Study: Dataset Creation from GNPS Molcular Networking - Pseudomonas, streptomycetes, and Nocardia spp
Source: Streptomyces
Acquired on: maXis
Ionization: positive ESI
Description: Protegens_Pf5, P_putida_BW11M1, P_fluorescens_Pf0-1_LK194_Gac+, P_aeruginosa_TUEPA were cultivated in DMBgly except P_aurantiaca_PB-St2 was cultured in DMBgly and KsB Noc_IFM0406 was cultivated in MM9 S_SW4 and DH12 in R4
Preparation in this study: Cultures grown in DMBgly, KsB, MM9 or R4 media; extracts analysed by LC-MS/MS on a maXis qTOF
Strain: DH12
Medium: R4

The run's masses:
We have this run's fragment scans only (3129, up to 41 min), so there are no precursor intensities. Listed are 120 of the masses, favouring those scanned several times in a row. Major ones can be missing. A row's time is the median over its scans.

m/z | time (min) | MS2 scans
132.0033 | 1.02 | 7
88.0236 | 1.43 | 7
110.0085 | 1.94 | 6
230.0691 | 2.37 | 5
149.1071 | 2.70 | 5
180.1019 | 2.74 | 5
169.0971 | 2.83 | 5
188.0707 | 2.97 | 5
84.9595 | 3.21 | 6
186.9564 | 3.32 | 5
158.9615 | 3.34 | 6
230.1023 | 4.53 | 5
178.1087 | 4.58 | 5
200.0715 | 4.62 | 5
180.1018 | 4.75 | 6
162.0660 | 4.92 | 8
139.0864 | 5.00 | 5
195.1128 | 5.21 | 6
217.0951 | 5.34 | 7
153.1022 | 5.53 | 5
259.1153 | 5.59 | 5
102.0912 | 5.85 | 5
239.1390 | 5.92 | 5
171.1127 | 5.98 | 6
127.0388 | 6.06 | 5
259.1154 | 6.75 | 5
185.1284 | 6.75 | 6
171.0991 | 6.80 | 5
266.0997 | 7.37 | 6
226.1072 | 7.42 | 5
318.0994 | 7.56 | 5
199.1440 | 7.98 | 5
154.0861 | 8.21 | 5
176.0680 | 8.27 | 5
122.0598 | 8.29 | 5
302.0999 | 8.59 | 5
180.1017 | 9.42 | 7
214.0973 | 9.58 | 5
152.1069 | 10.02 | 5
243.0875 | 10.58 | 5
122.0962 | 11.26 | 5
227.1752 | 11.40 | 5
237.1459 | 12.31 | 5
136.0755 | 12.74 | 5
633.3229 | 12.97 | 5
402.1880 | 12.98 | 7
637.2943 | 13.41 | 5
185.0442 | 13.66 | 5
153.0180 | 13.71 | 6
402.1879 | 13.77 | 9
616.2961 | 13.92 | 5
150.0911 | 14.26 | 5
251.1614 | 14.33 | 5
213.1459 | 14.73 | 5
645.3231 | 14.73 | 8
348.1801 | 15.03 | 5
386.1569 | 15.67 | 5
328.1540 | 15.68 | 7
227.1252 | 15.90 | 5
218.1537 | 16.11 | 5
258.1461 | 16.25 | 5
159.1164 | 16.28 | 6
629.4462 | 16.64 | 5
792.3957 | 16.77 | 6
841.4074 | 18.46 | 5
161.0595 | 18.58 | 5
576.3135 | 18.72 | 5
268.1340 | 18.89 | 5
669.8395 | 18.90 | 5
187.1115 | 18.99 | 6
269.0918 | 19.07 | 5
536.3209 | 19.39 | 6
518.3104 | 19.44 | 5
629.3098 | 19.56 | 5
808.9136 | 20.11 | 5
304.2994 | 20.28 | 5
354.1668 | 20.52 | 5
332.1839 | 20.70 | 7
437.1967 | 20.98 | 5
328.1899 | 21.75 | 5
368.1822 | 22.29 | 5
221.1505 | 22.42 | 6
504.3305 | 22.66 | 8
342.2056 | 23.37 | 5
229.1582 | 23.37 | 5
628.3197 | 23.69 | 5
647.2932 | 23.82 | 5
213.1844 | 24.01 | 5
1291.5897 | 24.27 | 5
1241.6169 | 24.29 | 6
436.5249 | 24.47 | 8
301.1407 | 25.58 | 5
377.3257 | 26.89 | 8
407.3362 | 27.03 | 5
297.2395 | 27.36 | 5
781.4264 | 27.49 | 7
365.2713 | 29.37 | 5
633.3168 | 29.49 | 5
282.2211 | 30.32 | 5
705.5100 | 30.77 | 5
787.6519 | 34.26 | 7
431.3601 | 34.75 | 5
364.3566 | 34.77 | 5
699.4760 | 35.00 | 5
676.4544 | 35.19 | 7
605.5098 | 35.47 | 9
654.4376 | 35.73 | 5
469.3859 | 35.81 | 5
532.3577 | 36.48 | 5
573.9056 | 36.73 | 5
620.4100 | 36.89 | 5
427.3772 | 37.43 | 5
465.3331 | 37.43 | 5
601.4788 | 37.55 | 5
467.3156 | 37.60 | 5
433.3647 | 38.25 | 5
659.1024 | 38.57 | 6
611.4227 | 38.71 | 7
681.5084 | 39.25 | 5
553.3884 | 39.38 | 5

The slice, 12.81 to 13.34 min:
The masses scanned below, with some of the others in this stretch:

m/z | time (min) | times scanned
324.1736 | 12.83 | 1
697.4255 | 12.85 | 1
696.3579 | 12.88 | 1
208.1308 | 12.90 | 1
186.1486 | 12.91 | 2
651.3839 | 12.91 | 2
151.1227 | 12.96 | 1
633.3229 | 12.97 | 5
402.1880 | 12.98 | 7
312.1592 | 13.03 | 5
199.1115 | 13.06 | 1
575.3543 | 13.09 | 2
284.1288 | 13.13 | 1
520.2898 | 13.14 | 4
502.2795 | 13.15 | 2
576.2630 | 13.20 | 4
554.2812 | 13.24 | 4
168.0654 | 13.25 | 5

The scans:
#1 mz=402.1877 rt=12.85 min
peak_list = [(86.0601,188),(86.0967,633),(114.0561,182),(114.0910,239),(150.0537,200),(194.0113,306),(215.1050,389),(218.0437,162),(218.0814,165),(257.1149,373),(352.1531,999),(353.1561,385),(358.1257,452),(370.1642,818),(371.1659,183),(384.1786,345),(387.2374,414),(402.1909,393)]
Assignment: Best ion formula, uncertain: C20H27F3NO4+. Estimated probability 0.58.
Annotated peaks: 402.1909 precursor; 384.1786 C20H25F3NO3+ (loss of H2O); 370.1642 C19H23F3NO3+ (loss of CH4O); 358.1257 C17H19F3NO4+ (loss of C3H8); 352.1531 C19H21F3NO2+; 218.0814 C12H12NO3+ (loss of C8H15F3O); 218.0437 C9H7F3NO2+ (loss of C11H20O2); 215.1050 C12H14F3+ (loss of C8H13NO4); 150.0537 C6H7F3N+; 114.0910 C6H12NO+; 114.0561 C5H8NO2+; 86.0967 C5H12N+; 86.0601 C4H8NO+
Chance of each structure for C20H26F3NO4 [M+H]+: COCC1(O)CCC2(CCN(c3ccc(OC(C)C(F)(F)F)cc3)C2=O)CC1: 0.14; something else: 0.86

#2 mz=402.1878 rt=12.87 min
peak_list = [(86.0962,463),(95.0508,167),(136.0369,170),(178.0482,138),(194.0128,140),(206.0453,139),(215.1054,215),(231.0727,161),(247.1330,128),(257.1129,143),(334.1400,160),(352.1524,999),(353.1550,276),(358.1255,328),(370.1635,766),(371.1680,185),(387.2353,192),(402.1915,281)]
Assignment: C20H29NNaO6+; most likely C20H29NO6 as [M+Na]+. No structure assigned. A better scan would help confirm this. Estimated probability 0.72.
Annotated peaks: 402.1915 precursor; 370.1635 C19H25NNaO5+ (loss of CH4O); 358.1255 C17H21NNaO6+ (loss of C3H8); 334.1400 C16H23NaO6+•; 247.1330 C15H19O3+ (loss of C5H10NNaO3); 215.1054 C12H16NaO2+ (loss of C8H13NO4); 206.0453 C10H8NO4+ (loss of C10H21NaO2); 178.0482 C7H9NNaO3+; 136.0369 C5H7NNaO2+; 86.0962 C5H12N+

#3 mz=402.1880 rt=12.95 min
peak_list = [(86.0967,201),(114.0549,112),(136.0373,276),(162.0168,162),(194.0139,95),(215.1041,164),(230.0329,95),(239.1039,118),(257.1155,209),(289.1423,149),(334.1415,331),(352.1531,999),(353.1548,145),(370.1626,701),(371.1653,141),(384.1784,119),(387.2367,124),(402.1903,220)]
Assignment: C20H29NNaO6+; most likely C20H29NO6 as [M+Na]+. No structure assigned. Estimated probability 0.80.
Annotated peaks: 402.1903 precursor; 384.1784 C20H27NNaO5+ (loss of H2O); 370.1626 C19H25NNaO5+ (loss of CH4O); 289.1423 C15H22NaO4+ (loss of C5H7NO2); 257.1155 C14H18NaO3+ (loss of C6H11NO3); 239.1039 C14H16NaO2+ (loss of C6H13NO4); 215.1041 C12H16NaO2+ (loss of C8H13NO4); 162.0168 C6H5NNaO3+; 136.0373 C5H7NNaO2+; 114.0549 C5H8NO2+; 86.0967 C5H12N+

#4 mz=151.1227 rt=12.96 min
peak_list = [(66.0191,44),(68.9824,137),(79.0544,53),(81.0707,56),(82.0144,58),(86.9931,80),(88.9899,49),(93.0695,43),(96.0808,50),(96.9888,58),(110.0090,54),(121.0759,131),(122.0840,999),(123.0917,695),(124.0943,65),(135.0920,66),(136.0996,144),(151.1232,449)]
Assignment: C9H15N2+; most likely C9H14N2 as [M+H]+. No structure assigned. Estimated probability 0.97.
Annotated peaks: 151.1232 precursor; 136.0996 C8H12N2+•; 135.0920 C8H11N2+ (loss of CH4); 123.0917 C7H11N2+ (loss of C2H4); 122.0840 C7H10N2+•; 121.0759 C7H9N2+ (loss of C2H6); 96.0808 C6H10N+ (loss of C3H5N); 93.0695 C7H9+ (loss of C2H6N2); 81.0707 C6H9+ (loss of C3H6N2); 79.0544 C6H7+ (loss of C3H8N2)
Chance of each structure for C9H14N2 [M+H]+: 2,5-Dimethyl-3-propylpyrazine, CCCc1nc(C)cnc1C: 0.20; 3,5-Dimethyl-2-propylpyrazine, CCCc1ncc(C)nc1C: 0.14; 2,3-Dimethyl-5-propylpyrazine, CCCc1cnc(C)c(C)n1: 0.14; something else: 0.52

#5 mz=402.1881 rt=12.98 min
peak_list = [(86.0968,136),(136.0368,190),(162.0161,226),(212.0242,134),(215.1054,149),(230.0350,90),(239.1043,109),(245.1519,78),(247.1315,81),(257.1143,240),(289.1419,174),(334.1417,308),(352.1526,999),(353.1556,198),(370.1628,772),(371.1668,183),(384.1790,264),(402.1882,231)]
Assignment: C20H29NNaO6+; most likely C20H29NO6 as [M+Na]+. No structure assigned. Estimated probability 0.82.
Annotated peaks: 402.1882 precursor; 384.1790 C20H27NNaO5+ (loss of H2O); 370.1628 C19H25NNaO5+ (loss of CH4O); 289.1419 C15H22NaO4+ (loss of C5H7NO2); 257.1143 C14H18NaO3+ (loss of C6H11NO3); 247.1315 C13H20NaO3+ (loss of C7H9NO3); 245.1519 C14H22NaO2+ (loss of C6H7NO4); 239.1043 C14H16NaO2+ (loss of C6H13NO4); 215.1054 C12H16NaO2+ (loss of C8H13NO4); 162.0161 C6H5NNaO3+; 136.0368 C5H7NNaO2+; 86.0968 C5H12N+

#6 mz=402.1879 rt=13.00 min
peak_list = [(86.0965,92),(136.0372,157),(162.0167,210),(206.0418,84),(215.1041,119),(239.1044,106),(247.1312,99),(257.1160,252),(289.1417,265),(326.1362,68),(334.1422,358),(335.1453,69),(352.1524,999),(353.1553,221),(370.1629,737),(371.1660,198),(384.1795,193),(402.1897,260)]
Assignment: C20H29NNaO6+; most likely C20H29NO6 as [M+Na]+. No structure assigned. Estimated probability 0.82.
Annotated peaks: 402.1897 precursor; 384.1795 C20H27NNaO5+ (loss of H2O); 370.1629 C19H25NNaO5+ (loss of CH4O); 326.1362 C17H21NNaO4+ (loss of C3H8O2); 289.1417 C15H22NaO4+ (loss of C5H7NO2); 257.1160 C14H18NaO3+ (loss of C6H11NO3); 247.1312 C13H20NaO3+ (loss of C7H9NO3); 239.1044 C14H16NaO2+ (loss of C6H13NO4); 215.1041 C12H16NaO2+ (loss of C8H13NO4); 206.0418 C8H9NNaO4+ (loss of C12H20O2); 162.0167 C6H5NNaO3+; 136.0372 C5H7NNaO2+; 86.0965 C5H12N+

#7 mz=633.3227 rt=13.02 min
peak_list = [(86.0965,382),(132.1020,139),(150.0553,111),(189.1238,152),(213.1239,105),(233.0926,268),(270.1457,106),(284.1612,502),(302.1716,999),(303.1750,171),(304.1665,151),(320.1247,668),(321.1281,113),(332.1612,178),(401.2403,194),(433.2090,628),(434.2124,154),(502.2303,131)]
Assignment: C30H45N6O9+; most likely C30H44N6O9 as [M+H]+. No structure assigned. Estimated probability 0.99. Class: Peptidomimetics.
Annotated peaks: 502.2303 C24H32N5O7+ (loss of C6H13NO2); 433.2090 C21H29N4O6+; 401.2403 C18H33N4O6+; 332.1612 C17H22N3O4+; 320.1247 C15H18N3O5+; 304.1665 C16H22N3O3+; 302.1716 C13H24N3O5+; 284.1612 C13H22N3O4+; 270.1457 C12H20N3O4+; 233.0926 C12H13N2O3+; 213.1239 C10H17N2O3+; 189.1238 C8H17N2O3+; 150.0553 C8H8NO2+; 132.1020 C6H14NO2+; 86.0965 C5H12N+

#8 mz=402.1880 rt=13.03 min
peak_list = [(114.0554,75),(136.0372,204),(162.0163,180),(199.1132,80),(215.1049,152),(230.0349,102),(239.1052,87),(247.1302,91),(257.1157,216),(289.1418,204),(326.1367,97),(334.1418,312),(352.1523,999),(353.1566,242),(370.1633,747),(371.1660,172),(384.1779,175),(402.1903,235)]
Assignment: C20H29NNaO6+; most likely C20H29NO6 as [M+Na]+. No structure assigned. Estimated probability 0.82.
Annotated peaks: 402.1903 precursor; 384.1779 C20H27NNaO5+ (loss of H2O); 370.1633 C19H25NNaO5+ (loss of CH4O); 326.1367 C17H21NNaO4+ (loss of C3H8O2); 289.1418 C15H22NaO4+ (loss of C5H7NO2); 257.1157 C14H18NaO3+ (loss of C6H11NO3); 247.1302 C13H20NaO3+ (loss of C7H9NO3); 239.1052 C14H16NaO2+ (loss of C6H13NO4); 215.1049 C12H16NaO2+ (loss of C8H13NO4); 162.0163 C6H5NNaO3+; 136.0372 C5H7NNaO2+; 114.0554 C5H8NO2+

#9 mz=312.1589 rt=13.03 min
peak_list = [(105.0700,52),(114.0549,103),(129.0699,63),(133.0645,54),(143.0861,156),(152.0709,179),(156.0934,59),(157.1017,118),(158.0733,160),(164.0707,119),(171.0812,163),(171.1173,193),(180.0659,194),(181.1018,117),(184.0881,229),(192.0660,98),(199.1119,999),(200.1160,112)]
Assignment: Composition C19H22NO3+; not identified further. Estimated probability 0.99.
Annotated peaks: 199.1119 C14H15O+ (loss of C5H7NO2); 192.0660 C10H10NO3+ (loss of C9H12); 184.0881 C13H12O+•; 181.1018 C14H13+ (loss of C5H9NO3); 180.0659 C9H10NO3+ (loss of C10H12); 171.1173 C13H15+ (loss of C6H7NO3); 171.0812 C12H11O+ (loss of C7H11NO2); 164.0707 C9H10NO2+ (loss of C10H12O); 158.0733 C11H10O+•; 157.1017 C12H13+ (loss of C7H9NO3); 152.0709 C8H10NO2+ (loss of C11H12O); 143.0861 C11H11+ (loss of C8H11NO3); 133.0645 C9H9O+ (loss of C10H13NO2); 129.0699 C10H9+ (loss of C9H13NO3); 114.0549 C5H8NO2+ (loss of C14H14O); 105.0700 C8H9+

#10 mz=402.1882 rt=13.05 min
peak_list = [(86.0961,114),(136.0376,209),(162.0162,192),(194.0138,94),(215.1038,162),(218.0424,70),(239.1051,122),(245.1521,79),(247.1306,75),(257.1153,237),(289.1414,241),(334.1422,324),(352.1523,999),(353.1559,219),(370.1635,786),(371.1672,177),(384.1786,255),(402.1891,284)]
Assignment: C20H29NNaO6+; most likely C20H29NO6 as [M+Na]+. No structure assigned. Estimated probability 0.82.
Annotated peaks: 402.1891 precursor; 384.1786 C20H27NNaO5+ (loss of H2O); 370.1635 C19H25NNaO5+ (loss of CH4O); 289.1414 C15H22NaO4+ (loss of C5H7NO2); 257.1153 C14H18NaO3+ (loss of C6H11NO3); 247.1306 C13H20NaO3+ (loss of C7H9NO3); 245.1521 C14H22NaO2+ (loss of C6H7NO4); 239.1051 C14H16NaO2+ (loss of C6H13NO4); 218.0424 C9H9NNaO4+ (loss of C11H20O2); 215.1038 C12H16NaO2+ (loss of C8H13NO4); 162.0162 C6H5NNaO3+; 136.0376 C5H7NNaO2+; 86.0961 C5H12N+

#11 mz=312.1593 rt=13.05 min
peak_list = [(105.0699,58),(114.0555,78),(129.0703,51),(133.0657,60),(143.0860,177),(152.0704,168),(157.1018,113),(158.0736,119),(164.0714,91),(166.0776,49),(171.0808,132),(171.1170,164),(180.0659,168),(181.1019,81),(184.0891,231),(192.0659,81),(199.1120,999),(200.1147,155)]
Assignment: Composition C19H22NO3+; not identified further. Estimated probability 0.99.
Annotated peaks: 199.1120 C14H15O+ (loss of C5H7NO2); 192.0659 C10H10NO3+ (loss of C9H12); 184.0891 C13H12O+•; 181.1019 C14H13+ (loss of C5H9NO3); 180.0659 C9H10NO3+ (loss of C10H12); 171.1170 C13H15+ (loss of C6H7NO3); 171.0808 C12H11O+ (loss of C7H11NO2); 164.0714 C9H10NO2+ (loss of C10H12O); 158.0736 C11H10O+•; 157.1018 C12H13+ (loss of C7H9NO3); 152.0704 C8H10NO2+ (loss of C11H12O); 143.0860 C11H11+ (loss of C8H11NO3); 133.0657 C9H9O+ (loss of C10H13NO2); 129.0703 C10H9+ (loss of C9H13NO3); 114.0555 C5H8NO2+ (loss of C14H14O); 105.0699 C8H9+

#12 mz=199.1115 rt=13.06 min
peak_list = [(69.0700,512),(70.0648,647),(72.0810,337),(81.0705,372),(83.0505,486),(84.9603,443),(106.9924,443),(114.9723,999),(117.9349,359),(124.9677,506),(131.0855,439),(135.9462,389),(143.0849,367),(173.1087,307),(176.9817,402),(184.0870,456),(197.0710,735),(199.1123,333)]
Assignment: By mass alone: 131.0855 C10H11+, 81.0705 C6H9+. No formula scored well. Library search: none.

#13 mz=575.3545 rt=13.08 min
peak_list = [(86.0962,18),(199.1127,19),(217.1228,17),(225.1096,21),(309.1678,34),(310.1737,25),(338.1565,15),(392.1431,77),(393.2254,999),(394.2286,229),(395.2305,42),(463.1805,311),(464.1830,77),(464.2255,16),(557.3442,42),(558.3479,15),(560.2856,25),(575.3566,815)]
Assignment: C31H52NaO8+; most likely C31H52O8 as [M+Na]+. No structure assigned. Estimated probability 0.96.
Annotated peaks: 575.3566 precursor; 557.3442 C31H50NaO7+ (loss of H2O); 393.2254 C20H34NaO6+ (loss of C11H18O2)

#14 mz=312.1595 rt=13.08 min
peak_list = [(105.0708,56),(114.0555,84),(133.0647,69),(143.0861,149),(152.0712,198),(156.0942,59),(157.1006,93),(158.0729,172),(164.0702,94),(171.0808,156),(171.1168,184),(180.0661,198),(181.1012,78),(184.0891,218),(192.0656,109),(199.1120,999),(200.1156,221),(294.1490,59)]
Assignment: Composition C19H22NO3+; not identified further. Estimated probability 0.99.
Annotated peaks: 294.1490 C19H20NO2+ (loss of H2O); 199.1120 C14H15O+ (loss of C5H7NO2); 192.0656 C10H10NO3+ (loss of C9H12); 184.0891 C13H12O+•; 181.1012 C14H13+ (loss of C5H9NO3); 180.0661 C9H10NO3+ (loss of C10H12); 171.1168 C13H15+ (loss of C6H7NO3); 171.0808 C12H11O+ (loss of C7H11NO2); 164.0702 C9H10NO2+ (loss of C10H12O); 158.0729 C11H10O+•; 157.1006 C12H13+ (loss of C7H9NO3); 152.0712 C8H10NO2+ (loss of C11H12O); 143.0861 C11H11+ (loss of C8H11NO3); 133.0647 C9H9O+ (loss of C10H13NO2); 114.0555 C5H8NO2+ (loss of C14H14O); 105.0708 C8H9+

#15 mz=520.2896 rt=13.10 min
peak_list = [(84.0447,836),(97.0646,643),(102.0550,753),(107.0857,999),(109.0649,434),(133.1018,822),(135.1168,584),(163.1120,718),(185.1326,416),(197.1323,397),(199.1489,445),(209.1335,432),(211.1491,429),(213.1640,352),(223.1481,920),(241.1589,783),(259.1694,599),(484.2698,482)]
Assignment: Best ion formula, uncertain: C28H42NO8+. Estimated probability 0.78.
Annotated peaks: 484.2698 C28H38NO6+ (loss of 2 H2O); 259.1694 C17H23O2+; 241.1589 C17H21O+; 223.1481 C17H19+; 213.1640 C16H21+; 211.1491 C16H19+; 209.1335 C16H17+; 199.1489 C15H19+; 197.1323 C15H17+; 185.1326 C14H17+; 163.1120 C11H15O+; 135.1168 C10H15+; 133.1018 C10H13+; 109.0649 C7H9O+; 107.0857 C8H11+; 102.0550 C4H8NO2+; 97.0646 C6H9O+; 84.0447 C4H6NO+

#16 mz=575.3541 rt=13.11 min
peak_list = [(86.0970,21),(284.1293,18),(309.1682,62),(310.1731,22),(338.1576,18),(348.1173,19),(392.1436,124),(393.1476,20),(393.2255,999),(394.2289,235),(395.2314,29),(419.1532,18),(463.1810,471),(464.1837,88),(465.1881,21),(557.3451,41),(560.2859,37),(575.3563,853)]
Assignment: C31H52NaO8+; most likely C31H52O8 as [M+Na]+. No structure assigned. Estimated probability 0.96.
Annotated peaks: 575.3563 precursor; 557.3451 C31H50NaO7+ (loss of H2O); 393.2255 C20H34NaO6+ (loss of C11H18O2); 392.1436 C18H25NaO8+•; 309.1682 C15H26NaO5+

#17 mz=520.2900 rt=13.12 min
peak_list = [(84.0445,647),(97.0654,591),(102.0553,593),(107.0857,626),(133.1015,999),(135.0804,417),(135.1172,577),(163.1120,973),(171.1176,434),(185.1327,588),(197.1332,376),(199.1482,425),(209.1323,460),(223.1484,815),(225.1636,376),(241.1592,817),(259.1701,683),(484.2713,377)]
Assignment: Best ion formula, uncertain: C28H42NO8+. Estimated probability 0.78.
Annotated peaks: 484.2713 C28H38NO6+ (loss of 2 H2O); 259.1701 C17H23O2+; 241.1592 C17H21O+; 225.1636 C17H21+; 223.1484 C17H19+; 209.1323 C16H17+; 199.1482 C15H19+; 197.1332 C15H17+; 185.1327 C14H17+; 171.1176 C13H15+; 163.1120 C11H15O+; 135.1172 C10H15+; 135.0804 C9H11O+; 133.1015 C10H13+; 107.0857 C8H11+; 102.0553 C4H8NO2+; 97.0654 C6H9O+; 84.0445 C4H6NO+

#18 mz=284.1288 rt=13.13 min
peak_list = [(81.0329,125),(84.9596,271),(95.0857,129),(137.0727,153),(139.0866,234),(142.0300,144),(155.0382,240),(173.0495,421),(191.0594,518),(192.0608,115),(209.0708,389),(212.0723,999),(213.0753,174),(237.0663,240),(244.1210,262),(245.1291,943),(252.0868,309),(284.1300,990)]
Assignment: By mass alone: 139.0866 C7H11N2O+, 95.0857 C7H11+. No formula scored well. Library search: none.

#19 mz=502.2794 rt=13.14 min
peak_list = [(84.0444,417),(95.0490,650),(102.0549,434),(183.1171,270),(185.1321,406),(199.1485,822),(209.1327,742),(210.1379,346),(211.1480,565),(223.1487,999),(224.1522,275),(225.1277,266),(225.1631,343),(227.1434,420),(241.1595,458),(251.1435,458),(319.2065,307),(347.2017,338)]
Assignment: Best ion formula, uncertain: C28H40NO7+. Estimated probability 0.63.
Annotated peaks: 319.2065 C23H27O+ (loss of C5H13NO6); 251.1435 C18H19O+; 241.1595 C17H21O+; 227.1434 C16H19O+; 225.1277 C16H17O+; 223.1487 C17H19+; 211.1480 C16H19+; 209.1327 C16H17+; 199.1485 C15H19+; 185.1321 C14H17+; 183.1171 C14H15+; 102.0549 C4H8NO2+; 95.0490 C6H7O+; 84.0444 C4H6NO+

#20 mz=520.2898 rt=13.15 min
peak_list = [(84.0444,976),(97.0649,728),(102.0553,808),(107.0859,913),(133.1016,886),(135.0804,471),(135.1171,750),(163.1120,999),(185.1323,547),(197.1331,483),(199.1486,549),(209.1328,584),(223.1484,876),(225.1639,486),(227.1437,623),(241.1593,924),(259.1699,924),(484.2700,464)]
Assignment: Best ion formula, uncertain: C28H42NO8+. Estimated probability 0.78.
Annotated peaks: 484.2700 C28H38NO6+ (loss of 2 H2O); 259.1699 C17H23O2+; 241.1593 C17H21O+; 227.1437 C16H19O+; 225.1639 C17H21+; 223.1484 C17H19+; 209.1328 C16H17+; 199.1486 C15H19+; 197.1331 C15H17+; 185.1323 C14H17+; 163.1120 C11H15O+; 135.1171 C10H15+; 135.0804 C9H11O+; 133.1016 C10H13+; 107.0859 C8H11+; 102.0553 C4H8NO2+; 97.0649 C6H9O+; 84.0444 C4H6NO+

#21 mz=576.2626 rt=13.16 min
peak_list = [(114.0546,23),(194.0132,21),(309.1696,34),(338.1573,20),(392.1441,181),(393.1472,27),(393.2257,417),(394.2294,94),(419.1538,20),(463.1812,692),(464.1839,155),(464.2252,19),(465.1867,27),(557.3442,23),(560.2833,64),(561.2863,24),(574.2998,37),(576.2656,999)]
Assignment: C25H39N5NaO9+; most likely C25H39N5O9 as [M+Na]+. No structure assigned. This ion alone may not settle the call. Estimated probability 0.70.
Annotated peaks: 576.2656 precursor; 463.1812 C19H28N4NaO8+ (loss of C6H11NO); 392.1441 C16H23N3NaO7+ (loss of C9H16N2O2)

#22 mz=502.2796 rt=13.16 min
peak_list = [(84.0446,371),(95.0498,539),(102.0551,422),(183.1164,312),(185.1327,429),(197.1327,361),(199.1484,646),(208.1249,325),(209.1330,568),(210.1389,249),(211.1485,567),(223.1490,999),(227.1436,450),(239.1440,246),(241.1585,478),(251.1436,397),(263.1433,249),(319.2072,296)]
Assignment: Best ion formula, uncertain: C28H40NO7+. Estimated probability 0.63.
Annotated peaks: 319.2072 C23H27O+ (loss of C5H13NO6); 263.1433 C19H19O+; 251.1436 C18H19O+; 241.1585 C17H21O+; 239.1440 C17H19O+; 227.1436 C16H19O+; 223.1490 C17H19+; 211.1485 C16H19+; 209.1330 C16H17+; 208.1249 C16H16+•; 199.1484 C15H19+; 197.1327 C15H17+; 185.1327 C14H17+; 183.1164 C14H15+; 102.0551 C4H8NO2+; 95.0498 C6H7O+; 84.0446 C4H6NO+

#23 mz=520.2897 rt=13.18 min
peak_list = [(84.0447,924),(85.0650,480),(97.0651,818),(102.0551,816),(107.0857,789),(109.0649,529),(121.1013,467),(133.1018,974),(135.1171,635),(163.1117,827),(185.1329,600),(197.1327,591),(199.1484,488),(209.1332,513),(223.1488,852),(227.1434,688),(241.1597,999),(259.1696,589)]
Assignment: Best ion formula, uncertain: C28H42NO8+. Estimated probability 0.78.
Annotated peaks: 259.1696 C17H23O2+; 241.1597 C17H21O+; 227.1434 C16H19O+; 223.1488 C17H19+; 209.1332 C16H17+; 199.1484 C15H19+; 197.1327 C15H17+; 185.1329 C14H17+; 163.1117 C11H15O+; 135.1171 C10H15+; 133.1018 C10H13+; 121.1013 C9H13+; 109.0649 C7H9O+; 107.0857 C8H11+; 102.0551 C4H8NO2+; 97.0651 C6H9O+; 85.0650 C5H9O+; 84.0447 C4H6NO+

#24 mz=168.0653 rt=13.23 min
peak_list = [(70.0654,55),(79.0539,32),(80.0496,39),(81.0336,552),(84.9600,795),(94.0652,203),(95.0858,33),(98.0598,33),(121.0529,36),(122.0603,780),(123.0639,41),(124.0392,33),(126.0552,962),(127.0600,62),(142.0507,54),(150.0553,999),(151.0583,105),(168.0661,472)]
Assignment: C8H10NO3+; most likely C8H9NO3 as [M+H]+. No structure assigned. Estimated probability 0.93.
Annotated peaks: 168.0661 precursor; 150.0553 C8H8NO2+ (loss of H2O); 142.0507 C6H8NO3+ (loss of C2H2); 126.0552 C6H8NO2+ (loss of C2H2O); 122.0603 C7H8NO+ (loss of CH2O2); 94.0652 C6H8N+ (loss of C2H2O3); 81.0336 C5H5O+ (loss of C3H5NO2); 70.0654 C4H8N+ (loss of C4H2O3)

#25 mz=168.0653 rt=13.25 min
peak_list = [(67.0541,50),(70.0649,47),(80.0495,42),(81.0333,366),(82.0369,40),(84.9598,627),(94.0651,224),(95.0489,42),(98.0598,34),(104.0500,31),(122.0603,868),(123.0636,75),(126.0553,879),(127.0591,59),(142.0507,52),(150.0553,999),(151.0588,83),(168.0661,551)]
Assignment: C8H10NO3+; most likely C8H9NO3 as [M+H]+. No structure assigned. Estimated probability 0.95.
Annotated peaks: 168.0661 precursor; 150.0553 C8H8NO2+ (loss of H2O); 142.0507 C6H8NO3+ (loss of C2H2); 126.0553 C6H8NO2+ (loss of C2H2O); 122.0603 C7H8NO+ (loss of CH2O2); 95.0489 C6H7O+ (loss of C2H3NO2); 94.0651 C6H8N+ (loss of C2H2O3); 81.0333 C5H5O+ (loss of C3H5NO2); 80.0495 C5H6N+ (loss of C3H4O3); 70.0649 C4H8N+ (loss of C4H2O3); 67.0541 C5H7+ (loss of C3H3NO3)
Chance of each structure for C8H9NO3 [M+H]+: 2-acetyl-3-hydroxy-1-methylpyridin-4-one, CC(=O)c1c(O)c(=O)ccn1C: 0.06; Pyridoxal, Cc1ncc(CO)c(C=O)c1O: 0.05; something else: 0.89

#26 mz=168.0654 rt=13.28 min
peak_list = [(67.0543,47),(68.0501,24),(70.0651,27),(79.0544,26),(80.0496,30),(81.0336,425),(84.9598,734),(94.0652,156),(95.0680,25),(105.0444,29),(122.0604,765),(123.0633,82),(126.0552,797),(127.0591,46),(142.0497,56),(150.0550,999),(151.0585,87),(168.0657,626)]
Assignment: C8H10NO3+; most likely C8H9NO3 as [M+H]+. No structure assigned. Estimated probability 0.95.
Annotated peaks: 168.0657 precursor; 150.0550 C8H8NO2+ (loss of H2O); 142.0497 C6H8NO3+ (loss of C2H2); 126.0552 C6H8NO2+ (loss of C2H2O); 122.0604 C7H8NO+ (loss of CH2O2); 94.0652 C6H8N+ (loss of C2H2O3); 81.0336 C5H5O+ (loss of C3H5NO2); 67.0543 C5H7+ (loss of C3H3NO3)
Chance of each structure for C8H9NO3 [M+H]+: 2-acetyl-3-hydroxy-1-methylpyridin-4-one, CC(=O)c1c(O)c(=O)ccn1C: 0.06; Pyridoxal, Cc1ncc(CO)c(C=O)c1O: 0.05; something else: 0.89

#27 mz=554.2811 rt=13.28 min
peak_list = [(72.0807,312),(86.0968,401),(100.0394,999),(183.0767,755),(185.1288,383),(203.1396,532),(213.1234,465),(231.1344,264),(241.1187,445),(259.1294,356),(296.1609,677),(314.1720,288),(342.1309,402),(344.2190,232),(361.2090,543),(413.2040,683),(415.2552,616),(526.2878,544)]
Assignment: Elutes with scan 21, and together they fit one molecule, C25H39N5O9, as [M+Na]+ there and [M+H]+ here. So this ion is probably C25H40N5O9+.
Annotated peaks: 526.2878 C24H40N5O8+ (loss of CO); 415.2552 C19H35N4O6+ (loss of C6H5NO3); 413.2040 C18H29N4O7+ (loss of C7H11NO2); 361.2090 C15H29N4O6+ (loss of C10H11NO3); 344.2190 C16H30N3O5+; 342.1309 C14H20N3O7+; 314.1720 C14H24N3O5+; 296.1609 C14H22N3O4+; 259.1294 C11H19N2O5+; 241.1187 C11H17N2O4+; 231.1344 C10H19N2O4+; 213.1234 C10H17N2O3+; 203.1396 C9H19N2O3+; 185.1288 C9H17N2O2+; 183.0767 C8H11N2O3+; 100.0394 C4H6NO2+; 86.0968 C5H12N+; 72.0807 C4H10N+

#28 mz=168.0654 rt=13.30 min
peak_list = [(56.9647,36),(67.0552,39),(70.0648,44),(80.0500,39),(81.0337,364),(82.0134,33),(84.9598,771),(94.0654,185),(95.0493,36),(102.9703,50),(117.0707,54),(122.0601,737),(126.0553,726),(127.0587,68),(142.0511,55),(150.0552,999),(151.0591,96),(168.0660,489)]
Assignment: C8H10NO3+; most likely C8H9NO3 as [M+H]+. No structure assigned. Estimated probability 0.93.
Annotated peaks: 168.0660 precursor; 150.0552 C8H8NO2+ (loss of H2O); 126.0553 C6H8NO2+ (loss of C2H2O); 122.0601 C7H8NO+ (loss of CH2O2); 94.0654 C6H8N+ (loss of C2H2O3); 81.0337 C5H5O+ (loss of C3H5NO2); 70.0648 C4H8N+ (loss of C4H2O3)

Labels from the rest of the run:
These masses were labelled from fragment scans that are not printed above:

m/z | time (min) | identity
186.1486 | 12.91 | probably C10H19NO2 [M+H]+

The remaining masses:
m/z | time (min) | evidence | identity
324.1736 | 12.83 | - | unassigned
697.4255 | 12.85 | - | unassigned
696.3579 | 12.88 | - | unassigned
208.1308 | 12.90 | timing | probably [M+Na]+ of the molecule that gives 186.1486 (C10H19NO2)
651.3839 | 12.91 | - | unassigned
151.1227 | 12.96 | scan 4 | probably C9H14N2 [M+H]+
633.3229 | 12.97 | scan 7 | probably C30H44N6O9 [M+H]+
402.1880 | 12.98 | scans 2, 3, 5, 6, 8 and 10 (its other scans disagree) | probably C20H29NO6 [M+Na]+
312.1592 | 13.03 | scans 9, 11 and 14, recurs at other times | C19H22NO3+ (perhaps background, or a peak's tail)
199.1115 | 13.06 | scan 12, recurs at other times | unassigned (perhaps background, or a peak's tail)
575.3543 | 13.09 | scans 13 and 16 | probably C31H52O8 [M+Na]+
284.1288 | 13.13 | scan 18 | unassigned
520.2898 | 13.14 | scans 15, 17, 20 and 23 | tentatively C28H42NO8+
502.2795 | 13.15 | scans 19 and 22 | tentatively C28H40NO7+
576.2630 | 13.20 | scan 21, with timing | probably [M+Na]+ of the molecule that gives 554.2812 (C25H39N5O9)
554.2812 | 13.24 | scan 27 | probably C25H39N5O9 [M+H]+
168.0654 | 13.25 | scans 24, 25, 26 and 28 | probably C8H9NO3 [M+H]+

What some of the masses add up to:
- At 12.91 min, 2 masses probably come from one molecule, C10H19NO2: 186.1486 [M+H]+ and 208.1308 [M+Na]+.
- At 13.24 min, 2 masses probably come from one molecule, C25H39N5O9: 554.2812 [M+H]+ and 576.2630 [M+Na]+.